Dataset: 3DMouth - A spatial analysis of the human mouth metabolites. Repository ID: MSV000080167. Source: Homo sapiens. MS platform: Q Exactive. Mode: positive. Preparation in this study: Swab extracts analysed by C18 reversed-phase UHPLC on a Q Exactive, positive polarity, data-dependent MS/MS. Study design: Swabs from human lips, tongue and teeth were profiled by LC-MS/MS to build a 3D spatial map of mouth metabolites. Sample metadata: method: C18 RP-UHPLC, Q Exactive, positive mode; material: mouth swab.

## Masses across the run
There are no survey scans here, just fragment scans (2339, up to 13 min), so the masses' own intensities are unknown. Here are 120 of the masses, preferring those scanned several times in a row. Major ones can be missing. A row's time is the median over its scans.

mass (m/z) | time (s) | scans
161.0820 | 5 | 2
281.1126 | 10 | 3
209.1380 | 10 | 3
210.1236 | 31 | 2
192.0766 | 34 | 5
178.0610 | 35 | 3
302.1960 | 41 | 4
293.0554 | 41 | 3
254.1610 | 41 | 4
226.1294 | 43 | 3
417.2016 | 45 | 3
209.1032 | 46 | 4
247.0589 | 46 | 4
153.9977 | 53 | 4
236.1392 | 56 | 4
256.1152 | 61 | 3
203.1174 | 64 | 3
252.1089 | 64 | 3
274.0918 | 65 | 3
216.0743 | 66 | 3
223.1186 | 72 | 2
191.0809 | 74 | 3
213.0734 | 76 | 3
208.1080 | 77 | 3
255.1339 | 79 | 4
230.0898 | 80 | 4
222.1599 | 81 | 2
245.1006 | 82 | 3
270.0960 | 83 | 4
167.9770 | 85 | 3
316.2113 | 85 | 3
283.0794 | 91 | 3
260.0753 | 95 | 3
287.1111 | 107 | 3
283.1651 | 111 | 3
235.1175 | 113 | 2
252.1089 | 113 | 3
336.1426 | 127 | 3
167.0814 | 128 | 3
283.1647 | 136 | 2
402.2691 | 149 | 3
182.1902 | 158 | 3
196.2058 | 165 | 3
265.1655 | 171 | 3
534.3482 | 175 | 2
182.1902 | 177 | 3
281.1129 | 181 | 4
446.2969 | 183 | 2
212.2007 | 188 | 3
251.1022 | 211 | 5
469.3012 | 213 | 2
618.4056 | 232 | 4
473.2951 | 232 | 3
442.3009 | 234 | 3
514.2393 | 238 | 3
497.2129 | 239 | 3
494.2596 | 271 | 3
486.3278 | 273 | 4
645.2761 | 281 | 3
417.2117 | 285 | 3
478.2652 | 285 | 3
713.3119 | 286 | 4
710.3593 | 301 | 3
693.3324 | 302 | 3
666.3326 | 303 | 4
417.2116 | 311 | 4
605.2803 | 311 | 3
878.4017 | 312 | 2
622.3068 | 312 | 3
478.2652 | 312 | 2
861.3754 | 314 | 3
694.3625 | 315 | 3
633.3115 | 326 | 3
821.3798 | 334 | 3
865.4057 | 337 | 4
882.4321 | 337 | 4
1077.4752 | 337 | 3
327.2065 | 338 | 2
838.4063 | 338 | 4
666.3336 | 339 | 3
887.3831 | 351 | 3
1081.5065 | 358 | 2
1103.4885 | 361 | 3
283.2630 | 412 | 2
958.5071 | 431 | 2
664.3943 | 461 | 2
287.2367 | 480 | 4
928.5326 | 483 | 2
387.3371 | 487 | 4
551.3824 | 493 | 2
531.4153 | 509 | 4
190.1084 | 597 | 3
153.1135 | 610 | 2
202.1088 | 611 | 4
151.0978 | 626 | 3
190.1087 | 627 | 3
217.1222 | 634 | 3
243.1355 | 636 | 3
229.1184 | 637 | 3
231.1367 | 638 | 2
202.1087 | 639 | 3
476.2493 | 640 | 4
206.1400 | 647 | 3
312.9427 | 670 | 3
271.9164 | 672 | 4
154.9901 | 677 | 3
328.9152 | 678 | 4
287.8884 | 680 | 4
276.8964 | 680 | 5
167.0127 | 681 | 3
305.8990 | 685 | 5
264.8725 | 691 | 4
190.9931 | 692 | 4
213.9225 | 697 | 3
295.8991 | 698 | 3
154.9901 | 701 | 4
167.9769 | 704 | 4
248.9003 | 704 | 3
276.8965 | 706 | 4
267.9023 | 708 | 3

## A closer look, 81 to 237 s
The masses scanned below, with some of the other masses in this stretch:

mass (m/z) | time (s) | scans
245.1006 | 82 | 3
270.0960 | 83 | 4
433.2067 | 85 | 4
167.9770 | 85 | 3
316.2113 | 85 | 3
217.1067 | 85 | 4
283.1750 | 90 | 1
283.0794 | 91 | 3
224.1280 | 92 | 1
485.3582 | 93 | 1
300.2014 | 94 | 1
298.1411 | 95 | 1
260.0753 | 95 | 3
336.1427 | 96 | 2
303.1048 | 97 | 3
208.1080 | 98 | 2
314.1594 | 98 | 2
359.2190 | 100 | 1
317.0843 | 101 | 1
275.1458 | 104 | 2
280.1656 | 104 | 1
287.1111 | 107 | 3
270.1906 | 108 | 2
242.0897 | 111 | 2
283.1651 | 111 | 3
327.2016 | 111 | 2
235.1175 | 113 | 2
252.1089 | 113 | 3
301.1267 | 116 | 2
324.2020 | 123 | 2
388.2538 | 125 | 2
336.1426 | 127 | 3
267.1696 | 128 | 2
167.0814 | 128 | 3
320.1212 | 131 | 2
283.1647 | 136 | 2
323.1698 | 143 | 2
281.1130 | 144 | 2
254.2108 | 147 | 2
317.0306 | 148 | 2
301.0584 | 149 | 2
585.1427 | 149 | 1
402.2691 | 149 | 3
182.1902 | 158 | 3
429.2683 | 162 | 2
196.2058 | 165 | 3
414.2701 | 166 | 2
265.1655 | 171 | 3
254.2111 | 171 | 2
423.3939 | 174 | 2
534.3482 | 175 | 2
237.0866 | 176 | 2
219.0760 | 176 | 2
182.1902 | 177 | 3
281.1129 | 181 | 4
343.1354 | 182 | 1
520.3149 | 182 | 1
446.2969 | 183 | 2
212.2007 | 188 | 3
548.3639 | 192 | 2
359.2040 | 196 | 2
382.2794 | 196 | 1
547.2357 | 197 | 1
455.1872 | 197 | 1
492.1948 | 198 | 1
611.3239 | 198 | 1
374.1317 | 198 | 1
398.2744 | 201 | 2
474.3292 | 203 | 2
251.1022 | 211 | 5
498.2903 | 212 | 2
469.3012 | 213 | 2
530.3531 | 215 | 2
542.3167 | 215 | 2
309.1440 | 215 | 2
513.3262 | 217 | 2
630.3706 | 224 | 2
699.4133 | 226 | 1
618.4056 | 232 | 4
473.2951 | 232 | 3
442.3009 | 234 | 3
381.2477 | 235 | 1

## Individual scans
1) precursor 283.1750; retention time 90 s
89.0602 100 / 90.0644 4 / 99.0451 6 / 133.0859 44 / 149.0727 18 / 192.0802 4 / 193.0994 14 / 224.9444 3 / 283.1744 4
Hexaethylene glycol, OCCOCCOCCOCCOCCOCCO; C12H26O7, [M+H]+. No standard was run. Class: Organooxygen compounds.
Fragment ions:
m/z 89.0602 C4H9O2+ (*CCOCCO)
m/z 99.0451 C5H7O2+
m/z 283.1744 C12H27O7+ precursor
Candidates for C12H26O7 [M+H]+, with the chance of each:
Hexaethylene glycol, OCCOCCOCCOCCOCCOCCO (0.93)
other (0.07)

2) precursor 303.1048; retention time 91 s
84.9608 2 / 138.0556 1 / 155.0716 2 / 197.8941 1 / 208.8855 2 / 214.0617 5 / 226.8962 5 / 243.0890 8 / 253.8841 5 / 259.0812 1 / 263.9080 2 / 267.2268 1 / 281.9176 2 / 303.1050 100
Best ion formula, uncertain: C11H20NaO8+. This scan alone may not settle the call.

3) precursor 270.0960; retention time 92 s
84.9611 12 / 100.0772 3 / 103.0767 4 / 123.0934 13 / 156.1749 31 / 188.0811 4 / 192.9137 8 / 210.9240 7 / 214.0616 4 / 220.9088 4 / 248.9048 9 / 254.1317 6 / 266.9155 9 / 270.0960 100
By mass alone: 103.0767 C5H11O2+, 100.0772 C5H10NO+. No confident formula. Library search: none.

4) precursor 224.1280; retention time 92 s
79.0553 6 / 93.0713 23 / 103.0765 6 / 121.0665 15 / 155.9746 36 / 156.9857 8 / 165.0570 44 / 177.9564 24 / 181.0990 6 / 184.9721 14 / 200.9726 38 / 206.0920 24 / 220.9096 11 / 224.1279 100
Best ion formula, uncertain: C12H18NO3+. This scan alone may not settle the call. Much of the strong signal is not assigned to this ion.

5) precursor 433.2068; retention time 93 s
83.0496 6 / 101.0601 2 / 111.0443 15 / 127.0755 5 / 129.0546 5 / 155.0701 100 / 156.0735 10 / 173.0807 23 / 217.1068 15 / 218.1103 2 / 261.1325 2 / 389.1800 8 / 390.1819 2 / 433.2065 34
[M+H]+ of C20H32O10; best candidate, uncertain: 1,4,7,14,17,20-hexaoxacyclohexacosane-8,13,21,26-tetrone, O=C1CCCCC(=O)OCCOCCOC(=O)CCCCC(=O)OCCOCCO1. Class: Carboxylic acids and derivatives.
Fragment ions:
m/z 83.0496 C5H7O+
m/z 111.0443 C6H7O2+
m/z 127.0755 C7H11O2+
m/z 129.0546 C6H9O3+
m/z 173.0807 C8H13O4+
m/z 217.1068 C10H17O5+
m/z 389.1800 C18H29O9+ (C2H4O lost)
m/z 433.2065 C20H33O10+ precursor
Candidates for C20H32O10 [M+H]+, with the chance of each:
1,4,7,14,17,20-hexaoxacyclohexacosane-8,13,21,26-tetrone, O=C1CCCCC(=O)OCCOCCOC(=O)CCCCC(=O)OCCOCCO1 (0.67)
other (0.33)

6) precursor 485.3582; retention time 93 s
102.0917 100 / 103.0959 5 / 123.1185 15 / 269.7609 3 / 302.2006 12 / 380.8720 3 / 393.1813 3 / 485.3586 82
Ion C26H49N2O6+, likely [M+H]+ of C26H48N2O6; structure open. This scan alone may not settle the call.
Fragment ions:
m/z 102.0917 C5H12NO+
m/z 485.3586 C26H49N2O6+ precursor
Candidates for C26H48N2O6 [M+H]+, with the chance of each:
CC1(C)CC(OC(=O)CCC(=O)OC2CC(C)(C)N(CCO)C(C)(C)C2)CC(C)(C)N1CCO (0.40)
CC(O)N1C(C)(C)CC(OC(=O)CCC(=O)OC2CC(C)(C)N(C(C)O)C(C)(C)C2)CC1(C)C (0.15)
CCON1C(C)(C)CC(OC(=O)CCC(=O)OC2CC(C)(C)N(OCC)C(C)(C)C2)CC1(C)C (0.12)
CC1(C)CC(C(CC(=O)O)(C(=O)O)C2CC(C)(C)N(CCO)C(C)(C)C2)CC(C)(C)N1CCO (0.04)
other (0.29)

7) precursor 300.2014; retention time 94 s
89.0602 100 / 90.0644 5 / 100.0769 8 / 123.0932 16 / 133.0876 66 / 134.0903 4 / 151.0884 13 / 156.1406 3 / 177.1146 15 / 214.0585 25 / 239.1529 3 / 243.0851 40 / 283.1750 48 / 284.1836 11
Comes out with scan 1, and together they fit one molecule, C12H26O7, as [M+H]+ there and [M+NH4]+ here. That would make the ion C12H30NO7+.

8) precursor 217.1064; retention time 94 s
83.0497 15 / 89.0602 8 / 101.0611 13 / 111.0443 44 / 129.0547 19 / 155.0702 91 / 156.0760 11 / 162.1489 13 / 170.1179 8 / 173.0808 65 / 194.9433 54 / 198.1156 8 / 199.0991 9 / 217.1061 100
[M+H]+ of C10H16O5; best candidate, uncertain: Lactone G (AA-DEG), O=C1CCCCC(=O)OCCOCCO1. This scan alone may not settle the call.
Fragment ions:
m/z 83.0497 C5H7O+
m/z 89.0602 C4H9O2+
m/z 101.0611 C5H9O2+
m/z 111.0443 C6H7O2+
m/z 129.0547 C6H9O3+ (C4H8O2 lost)
m/z 173.0808 C8H13O4+ (C2H4O lost)
m/z 217.1061 C10H17O5+ precursor
Candidates for C10H16O5 [M+H]+, with the chance of each:
Lactone G (AA-DEG), O=C1CCCCC(=O)OCCOCCO1 (0.57)
other (0.43)

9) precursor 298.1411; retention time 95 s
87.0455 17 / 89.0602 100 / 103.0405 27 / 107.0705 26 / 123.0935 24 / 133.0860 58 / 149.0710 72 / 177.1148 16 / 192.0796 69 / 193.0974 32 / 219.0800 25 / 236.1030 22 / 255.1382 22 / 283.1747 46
By mass alone: 107.0705 C4H11O3+, 89.0602 C4H9O2+, 87.0455 C4H7O2+. No confident formula. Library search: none.

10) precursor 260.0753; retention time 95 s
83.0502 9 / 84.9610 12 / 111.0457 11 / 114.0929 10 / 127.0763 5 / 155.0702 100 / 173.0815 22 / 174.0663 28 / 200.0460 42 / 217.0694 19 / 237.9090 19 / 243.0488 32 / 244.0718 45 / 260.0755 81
Ion C9H11N5NaO3+, likely [M+Na]+ of C9H11N5O3; structure open. This scan alone may not settle the call.
Fragment ions:
m/z 83.0502 C5H7O+
m/z 174.0663 C9H8N3O+ (H3N2NaO2 lost)
m/z 217.0694 C8H10N4NaO2+ (HNCO lost)
m/z 243.0488 C9H8N4NaO3+ (NH3 lost)
m/z 260.0755 C9H11N5NaO3+ precursor

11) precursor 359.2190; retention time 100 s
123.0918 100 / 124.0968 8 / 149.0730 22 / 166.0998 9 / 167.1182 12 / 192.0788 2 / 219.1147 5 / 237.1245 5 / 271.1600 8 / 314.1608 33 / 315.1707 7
Best ion formula, uncertain: C18H27N6O2+.
Fragment ions:
m/z 123.0918 C7H11N2+
m/z 167.1182 C9H15N2O+
m/z 219.1147 C12H15N2O2+
m/z 314.1608 C16H20N5O2+ (C2H7N lost)

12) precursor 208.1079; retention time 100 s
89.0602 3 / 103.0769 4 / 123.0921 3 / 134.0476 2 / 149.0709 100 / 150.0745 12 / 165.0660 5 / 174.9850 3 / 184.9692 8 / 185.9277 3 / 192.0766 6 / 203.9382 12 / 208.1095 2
Ion C10H14N3O2+, likely [M+H]+ of C10H13N3O2; structure open.
Fragment ions:
m/z 103.0769 C5H11O2+
m/z 149.0709 C8H9N2O+ (C2H5NO lost)
m/z 165.0660 C8H9N2O2+ (C2H5N lost)
m/z 192.0766 C9H10N3O2+ (CH4 lost)
m/z 208.1095 C10H14N3O2+ precursor

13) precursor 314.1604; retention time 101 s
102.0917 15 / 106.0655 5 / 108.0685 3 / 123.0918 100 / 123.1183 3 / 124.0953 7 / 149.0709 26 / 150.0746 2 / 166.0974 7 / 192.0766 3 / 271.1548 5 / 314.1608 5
Candidate ion formulas, none certain: C16H20N5O2+ 0.72. If right, neutral C16H19N5O2, [M+H]+. Under C16H20N5O2+: assigned product ions: 271.1548 C15H19N4O+, 166.0974 C8H12N3O+, 149.0709 C8H9N2O+, 123.0918 C7H11N2+, 106.0655 C7H8N+, 102.0917 C5H12NO+. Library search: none.

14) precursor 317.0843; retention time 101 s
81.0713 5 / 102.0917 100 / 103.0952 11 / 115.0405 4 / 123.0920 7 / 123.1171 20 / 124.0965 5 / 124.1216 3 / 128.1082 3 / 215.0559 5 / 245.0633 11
By mass alone: 123.0920 C7H11N2+, 81.0713 C6H9+. No confident formula. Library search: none.

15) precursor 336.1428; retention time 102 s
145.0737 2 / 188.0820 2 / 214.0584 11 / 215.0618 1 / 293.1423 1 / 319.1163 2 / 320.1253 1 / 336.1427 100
Ion C16H19N5NaO2+, likely [M+Na]+ of C16H19N5O2; structure open.
Fragment ions:
m/z 188.0820 C10H10N3O+
m/z 214.0584 C9H9N3NaO2+
m/z 319.1163 C16H16N4NaO2+ (NH3 lost)
m/z 336.1427 C16H19N5NaO2+ precursor

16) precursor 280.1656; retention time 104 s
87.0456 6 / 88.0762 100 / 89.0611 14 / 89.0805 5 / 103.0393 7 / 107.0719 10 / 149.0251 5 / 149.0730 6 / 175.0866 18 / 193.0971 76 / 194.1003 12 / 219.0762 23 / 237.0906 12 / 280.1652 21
Best ion formula, uncertain: C14H22N3O3+.
Fragment ions:
m/z 88.0762 C4H10NO+
m/z 103.0393 C4H7O3+
m/z 175.0866 C10H11N2O+
m/z 193.0971 C10H13N2O2+ (C4H9NO lost)
m/z 280.1652 C14H22N3O3+ precursor

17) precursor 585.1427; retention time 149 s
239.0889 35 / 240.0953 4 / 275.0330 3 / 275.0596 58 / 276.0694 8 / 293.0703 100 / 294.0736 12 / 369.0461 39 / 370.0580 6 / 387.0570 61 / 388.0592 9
Candidate ion formulas, none certain: C23H30NaO16+ 0.27. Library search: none.

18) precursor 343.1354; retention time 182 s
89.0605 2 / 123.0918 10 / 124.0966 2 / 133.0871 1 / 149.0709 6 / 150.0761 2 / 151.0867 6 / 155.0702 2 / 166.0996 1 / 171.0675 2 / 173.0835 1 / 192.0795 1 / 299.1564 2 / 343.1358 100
By mass alone: 123.0918 C7H11N2+, 89.0605 C4H9O2+. No confident formula. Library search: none.

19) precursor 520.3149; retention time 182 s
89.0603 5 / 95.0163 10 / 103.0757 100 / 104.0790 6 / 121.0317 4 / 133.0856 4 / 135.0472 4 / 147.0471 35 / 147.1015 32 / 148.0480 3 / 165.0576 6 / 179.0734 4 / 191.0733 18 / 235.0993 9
Best ion formula, uncertain: C22H50NO10S+.
Fragment ions:
m/z 89.0603 C4H9O2+
m/z 95.0163 C2H7O2S+
m/z 103.0757 C5H11O2+
m/z 121.0317 C4H9O2S+
m/z 135.0472 C5H11O2S+
m/z 147.0471 C6H11O2S+
m/z 147.1015 C7H15O3+
m/z 191.0733 C8H15O3S+
m/z 235.0993 C10H19O4S+

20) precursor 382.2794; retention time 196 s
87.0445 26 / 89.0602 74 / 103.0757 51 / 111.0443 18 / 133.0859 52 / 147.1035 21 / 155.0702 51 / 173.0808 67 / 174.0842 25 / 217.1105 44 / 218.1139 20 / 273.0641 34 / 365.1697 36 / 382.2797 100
Best ion formula, uncertain: C18H40NO7+. Another ion of the same compound would help confirm this.
Fragment ions:
m/z 87.0445 C4H7O2+
m/z 89.0602 C4H9O2+
m/z 103.0757 C5H11O2+
m/z 111.0443 C6H7O2+
m/z 147.1035 C10H13N+•
m/z 173.0808 C8H13O4+
m/z 382.2797 C18H40NO7+ precursor

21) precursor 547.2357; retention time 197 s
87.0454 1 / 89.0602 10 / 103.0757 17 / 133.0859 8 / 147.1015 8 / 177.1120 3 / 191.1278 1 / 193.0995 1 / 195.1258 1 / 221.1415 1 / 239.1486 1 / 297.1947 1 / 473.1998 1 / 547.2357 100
Ion C23H40NaO13+, likely [M+Na]+ of C23H40O13; structure open. Another ion of the same compound would help confirm this.
Fragment ions:
m/z 87.0454 C4H7O2+
m/z 89.0602 C4H9O2+
m/z 103.0757 C5H11O2+
m/z 147.1015 C7H15O3+
m/z 177.1120 C8H17O4+
m/z 191.1278 C9H19O4+
m/z 239.1486 C10H23O6+
m/z 547.2357 C23H40NaO13+ precursor

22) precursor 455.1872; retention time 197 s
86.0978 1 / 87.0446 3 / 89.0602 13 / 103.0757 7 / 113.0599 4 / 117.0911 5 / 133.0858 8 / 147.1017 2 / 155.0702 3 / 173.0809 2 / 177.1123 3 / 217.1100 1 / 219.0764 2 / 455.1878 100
[2M+Na]+ of C10H16O5; best candidate, uncertain: Lactone G (AA-DEG), O=C1CCCCC(=O)OCCOCCO1. Another ion of the same compound would help confirm this.
Fragment ions:
m/z 87.0446 C4H7O2+
m/z 89.0602 C4H9O2+
m/z 103.0757 C5H11O2+
m/z 113.0599 C6H9O2+
m/z 117.0911 C6H13O2+
m/z 147.1017 C7H15O3+
m/z 173.0809 C8H13O4+
m/z 177.1123 C8H17O4+
m/z 455.1878 C20H32NaO10+ precursor

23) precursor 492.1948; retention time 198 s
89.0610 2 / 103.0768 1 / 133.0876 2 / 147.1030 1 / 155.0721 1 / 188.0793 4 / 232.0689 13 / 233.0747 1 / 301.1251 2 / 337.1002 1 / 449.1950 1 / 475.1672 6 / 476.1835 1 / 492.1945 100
Mass differences fit NH3 to 475.1672. By mass alone: 103.0768 C5H11O2+, 89.0610 C4H9O2+. Candidate ion formulas, none certain: C21H31N3NaO9+ 0.20. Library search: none.

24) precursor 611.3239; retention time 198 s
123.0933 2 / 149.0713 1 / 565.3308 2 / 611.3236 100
Ion formula C26H52NaO14+; adduct and structure open. Another ion of the same compound would help confirm this.

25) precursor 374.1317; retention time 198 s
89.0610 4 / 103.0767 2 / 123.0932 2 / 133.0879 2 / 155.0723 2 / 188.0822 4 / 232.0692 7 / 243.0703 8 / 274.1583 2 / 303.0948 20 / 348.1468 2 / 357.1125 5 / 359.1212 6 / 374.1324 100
Best ion formula, uncertain: C16H21N3NaO6+.
Fragment ions:
m/z 89.0610 C4H9O2+
m/z 103.0767 C5H11O2+
m/z 123.0932 C7H11N2+
m/z 188.0822 C10H10N3O+
m/z 232.0692 C9H11N3NaO3+
m/z 303.0948 C13H16N2NaO5+ (C3H5NO lost)
m/z 374.1324 C16H21N3NaO6+ precursor

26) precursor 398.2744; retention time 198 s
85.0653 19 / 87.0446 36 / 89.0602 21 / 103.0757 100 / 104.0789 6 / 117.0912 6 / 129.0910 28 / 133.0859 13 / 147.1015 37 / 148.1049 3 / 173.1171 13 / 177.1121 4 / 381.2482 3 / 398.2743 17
[M+NH4]+ of C18H36O8; best candidate, uncertain: C=CCOCCOCCOCCOCCOCCOCCOCCOC. Class: Organooxygen compounds.
Fragment ions:
m/z 85.0653 C5H9O+
m/z 87.0446 C4H7O2+
m/z 89.0602 C4H9O2+
m/z 103.0757 C5H11O2+
m/z 117.0912 C6H13O2+
m/z 129.0910 C7H13O2+
m/z 147.1015 C7H15O3+
m/z 173.1171 C9H17O3+
m/z 398.2743 C18H40NO8+ precursor
Candidates for C18H36O8 [M+NH4]+, with the chance of each:
C=CCOCCOCCOCCOCCOCCOCCOCCOC (0.69)
other (0.31)

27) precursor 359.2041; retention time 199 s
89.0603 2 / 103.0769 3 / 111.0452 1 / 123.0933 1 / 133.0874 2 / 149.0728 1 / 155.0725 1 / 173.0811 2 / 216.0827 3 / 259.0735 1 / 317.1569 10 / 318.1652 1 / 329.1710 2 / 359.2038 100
Ion C16H32NaO7+, likely [M+Na]+ of C16H32O7; structure open. Class: Organooxygen compounds. Another ion of the same compound would help confirm this.
Fragment ions:
m/z 89.0603 C4H9O2+
m/z 103.0769 C5H11O2+
m/z 111.0452 C6H7O2+
m/z 173.0811 C8H13O4+
m/z 317.1569 C13H26NaO7+ (C3H6 lost)
m/z 359.2038 C16H32NaO7+ precursor

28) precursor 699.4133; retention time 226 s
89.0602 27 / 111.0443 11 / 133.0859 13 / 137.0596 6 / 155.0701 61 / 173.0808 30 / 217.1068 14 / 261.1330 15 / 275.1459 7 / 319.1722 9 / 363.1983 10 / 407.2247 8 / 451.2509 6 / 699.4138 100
By mass alone: 89.0602 C4H9O2+. Candidate ion formulas, none certain: C40H59O10+ 0.13. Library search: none.

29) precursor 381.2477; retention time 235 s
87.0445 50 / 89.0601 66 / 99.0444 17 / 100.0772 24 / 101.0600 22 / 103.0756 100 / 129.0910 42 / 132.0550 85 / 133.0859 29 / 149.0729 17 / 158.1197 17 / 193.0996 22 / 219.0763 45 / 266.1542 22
Ion C18H37O8+, likely [M+H]+ of C18H36O8; structure open.
Fragment ions:
m/z 87.0445 C4H7O2+
m/z 89.0601 C4H9O2+
m/z 99.0444 C5H7O2+
m/z 101.0600 C5H9O2+
m/z 103.0756 C5H11O2+
m/z 129.0910 C7H13O2+

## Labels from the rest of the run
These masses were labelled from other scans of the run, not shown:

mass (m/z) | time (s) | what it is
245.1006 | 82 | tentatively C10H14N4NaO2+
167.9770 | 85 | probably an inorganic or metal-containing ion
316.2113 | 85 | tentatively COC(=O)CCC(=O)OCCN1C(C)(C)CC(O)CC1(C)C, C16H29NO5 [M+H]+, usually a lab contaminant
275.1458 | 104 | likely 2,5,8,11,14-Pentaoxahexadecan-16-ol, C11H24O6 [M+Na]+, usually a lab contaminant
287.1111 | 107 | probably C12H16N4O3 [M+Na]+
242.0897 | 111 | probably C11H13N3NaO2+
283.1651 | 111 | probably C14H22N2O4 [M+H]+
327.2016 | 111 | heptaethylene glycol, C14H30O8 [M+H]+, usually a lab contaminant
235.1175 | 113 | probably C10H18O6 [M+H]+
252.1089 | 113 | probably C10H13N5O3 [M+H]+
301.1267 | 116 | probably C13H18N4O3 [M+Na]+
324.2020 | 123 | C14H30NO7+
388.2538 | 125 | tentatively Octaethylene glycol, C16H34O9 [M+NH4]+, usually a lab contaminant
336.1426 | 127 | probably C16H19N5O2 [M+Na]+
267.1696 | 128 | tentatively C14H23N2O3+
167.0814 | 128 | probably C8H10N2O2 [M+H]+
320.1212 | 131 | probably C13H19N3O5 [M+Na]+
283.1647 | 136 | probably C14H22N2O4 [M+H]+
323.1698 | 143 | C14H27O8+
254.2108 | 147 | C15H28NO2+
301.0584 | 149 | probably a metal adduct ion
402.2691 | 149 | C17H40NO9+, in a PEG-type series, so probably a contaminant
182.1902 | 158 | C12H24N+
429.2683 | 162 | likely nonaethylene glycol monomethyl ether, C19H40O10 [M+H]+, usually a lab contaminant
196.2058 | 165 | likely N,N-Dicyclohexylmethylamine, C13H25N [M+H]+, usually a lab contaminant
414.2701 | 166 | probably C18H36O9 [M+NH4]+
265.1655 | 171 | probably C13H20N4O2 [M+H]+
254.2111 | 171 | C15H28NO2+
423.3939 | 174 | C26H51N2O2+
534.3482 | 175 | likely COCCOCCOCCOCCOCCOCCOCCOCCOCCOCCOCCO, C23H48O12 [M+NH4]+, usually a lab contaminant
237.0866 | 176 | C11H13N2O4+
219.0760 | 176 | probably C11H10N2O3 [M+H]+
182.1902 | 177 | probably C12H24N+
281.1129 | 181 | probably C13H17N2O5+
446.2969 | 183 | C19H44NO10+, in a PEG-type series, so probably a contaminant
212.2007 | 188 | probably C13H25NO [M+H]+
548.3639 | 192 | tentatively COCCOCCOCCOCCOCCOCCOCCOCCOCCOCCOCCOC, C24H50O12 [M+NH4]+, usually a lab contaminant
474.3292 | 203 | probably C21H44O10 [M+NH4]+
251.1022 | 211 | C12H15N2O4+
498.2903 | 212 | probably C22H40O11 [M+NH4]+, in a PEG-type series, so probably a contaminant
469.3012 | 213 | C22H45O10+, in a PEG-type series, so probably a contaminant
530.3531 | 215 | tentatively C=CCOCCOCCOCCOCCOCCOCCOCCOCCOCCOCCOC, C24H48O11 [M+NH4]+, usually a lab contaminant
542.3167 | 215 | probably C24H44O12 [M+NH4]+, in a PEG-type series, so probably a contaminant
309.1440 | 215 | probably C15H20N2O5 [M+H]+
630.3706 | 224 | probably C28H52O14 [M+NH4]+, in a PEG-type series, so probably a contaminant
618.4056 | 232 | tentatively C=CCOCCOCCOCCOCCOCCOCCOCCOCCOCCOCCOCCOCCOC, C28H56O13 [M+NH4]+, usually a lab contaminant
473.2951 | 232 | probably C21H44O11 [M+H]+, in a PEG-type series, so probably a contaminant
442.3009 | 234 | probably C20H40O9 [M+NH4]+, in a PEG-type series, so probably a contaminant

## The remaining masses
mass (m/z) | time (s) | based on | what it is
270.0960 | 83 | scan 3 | unlabelled
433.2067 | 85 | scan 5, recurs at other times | tentatively 1,4,7,14,17,20-hexaoxacyclohexacosane-8,13,21,26-tetrone, C20H32O10 [M+H]+, usually a lab contaminant (perhaps background, or a peak's tail)
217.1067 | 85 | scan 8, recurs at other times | tentatively Lactone G (AA-DEG), C10H16O5 [M+H]+, usually a lab contaminant (perhaps background, or a peak's tail)
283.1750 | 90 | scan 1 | Hexaethylene glycol, C12H26O7 [M+H]+, usually a lab contaminant
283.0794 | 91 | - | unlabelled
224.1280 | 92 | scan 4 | tentatively C12H18NO3+ (the spectrum may be mixed)
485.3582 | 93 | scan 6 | probably C26H48N2O6 [M+H]+
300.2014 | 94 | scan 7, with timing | probably [M+NH4]+ of the molecule that gives 283.1750 (Hexaethylene glycol), usually a lab contaminant
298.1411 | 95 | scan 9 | unlabelled
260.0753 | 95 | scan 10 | probably C9H11N5O3 [M+Na]+
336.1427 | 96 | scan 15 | probably C16H19N5O2 [M+Na]+
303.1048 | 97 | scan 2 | tentatively C11H20NaO8+
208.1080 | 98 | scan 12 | probably C10H13N3O2 [M+H]+
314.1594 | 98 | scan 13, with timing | probably [M+H]+ of the molecule that gives 336.1427 (C16H19N5O2)
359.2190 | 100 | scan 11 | tentatively C18H27N6O2+
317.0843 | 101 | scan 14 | unlabelled
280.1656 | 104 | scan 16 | tentatively C14H22N3O3+
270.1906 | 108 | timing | probably [M+NH4]+ of the molecule that gives 275.1458 (likely 2,5,8,11,14-Pentaoxahexadecan-16-ol), usually a lab contaminant
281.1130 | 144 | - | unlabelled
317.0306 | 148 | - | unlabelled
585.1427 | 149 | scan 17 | unlabelled
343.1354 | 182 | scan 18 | unlabelled
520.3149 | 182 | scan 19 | tentatively C22H50NO10S+
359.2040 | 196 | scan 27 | probably C16H32O7 [M+Na]+
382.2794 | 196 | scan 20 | tentatively C18H40NO7+, in a PEG-type series, so probably a contaminant
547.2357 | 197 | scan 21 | probably C23H40O13 [M+Na]+
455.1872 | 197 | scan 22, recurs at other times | tentatively Lactone G (AA-DEG), C10H16O5 [2M+Na]+, usually a lab contaminant (perhaps background, or a peak's tail)
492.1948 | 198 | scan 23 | unlabelled
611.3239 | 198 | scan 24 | probably C26H52NaO14+
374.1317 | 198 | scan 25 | tentatively C16H21N3NaO6+
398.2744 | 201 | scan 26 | tentatively C=CCOCCOCCOCCOCCOCCOCCOCCOC, C18H36O8 [M+NH4]+, usually a lab contaminant
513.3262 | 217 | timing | probably [M+H]+ of the molecule that gives 530.3531 (tentatively C=CCOCCOCCOCCOCCOCCOCCOCCOCCOCCOCCOC), usually a lab contaminant
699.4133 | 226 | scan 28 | unlabelled
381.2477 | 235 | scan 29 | probably C18H36O8 [M+H]+

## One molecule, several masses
- At 90 s, 2 masses probably come from one molecule, Hexaethylene glycol (C12H26O7), usually a lab contaminant: 283.1750 [M+H]+ and 300.2014 [M+NH4]+.
- At 96 s, 2 masses probably come from one molecule, C16H19N5O2: 336.1427 [M+Na]+ and 314.1594 [M+H]+.
- At 104 s, 2 masses probably come from one molecule, likely 2,5,8,11,14-Pentaoxahexadecan-16-ol (C11H24O6), usually a lab contaminant: 275.1458 [M+Na]+ and 270.1906 [M+NH4]+.
- At 215 s, 2 masses probably come from one molecule, tentatively C=CCOCCOCCOCCOCCOCCOCCOCCOCCOCCOCCOC (C24H48O11), usually a lab contaminant: 530.3531 [M+NH4]+ and 513.3262 [M+H]+.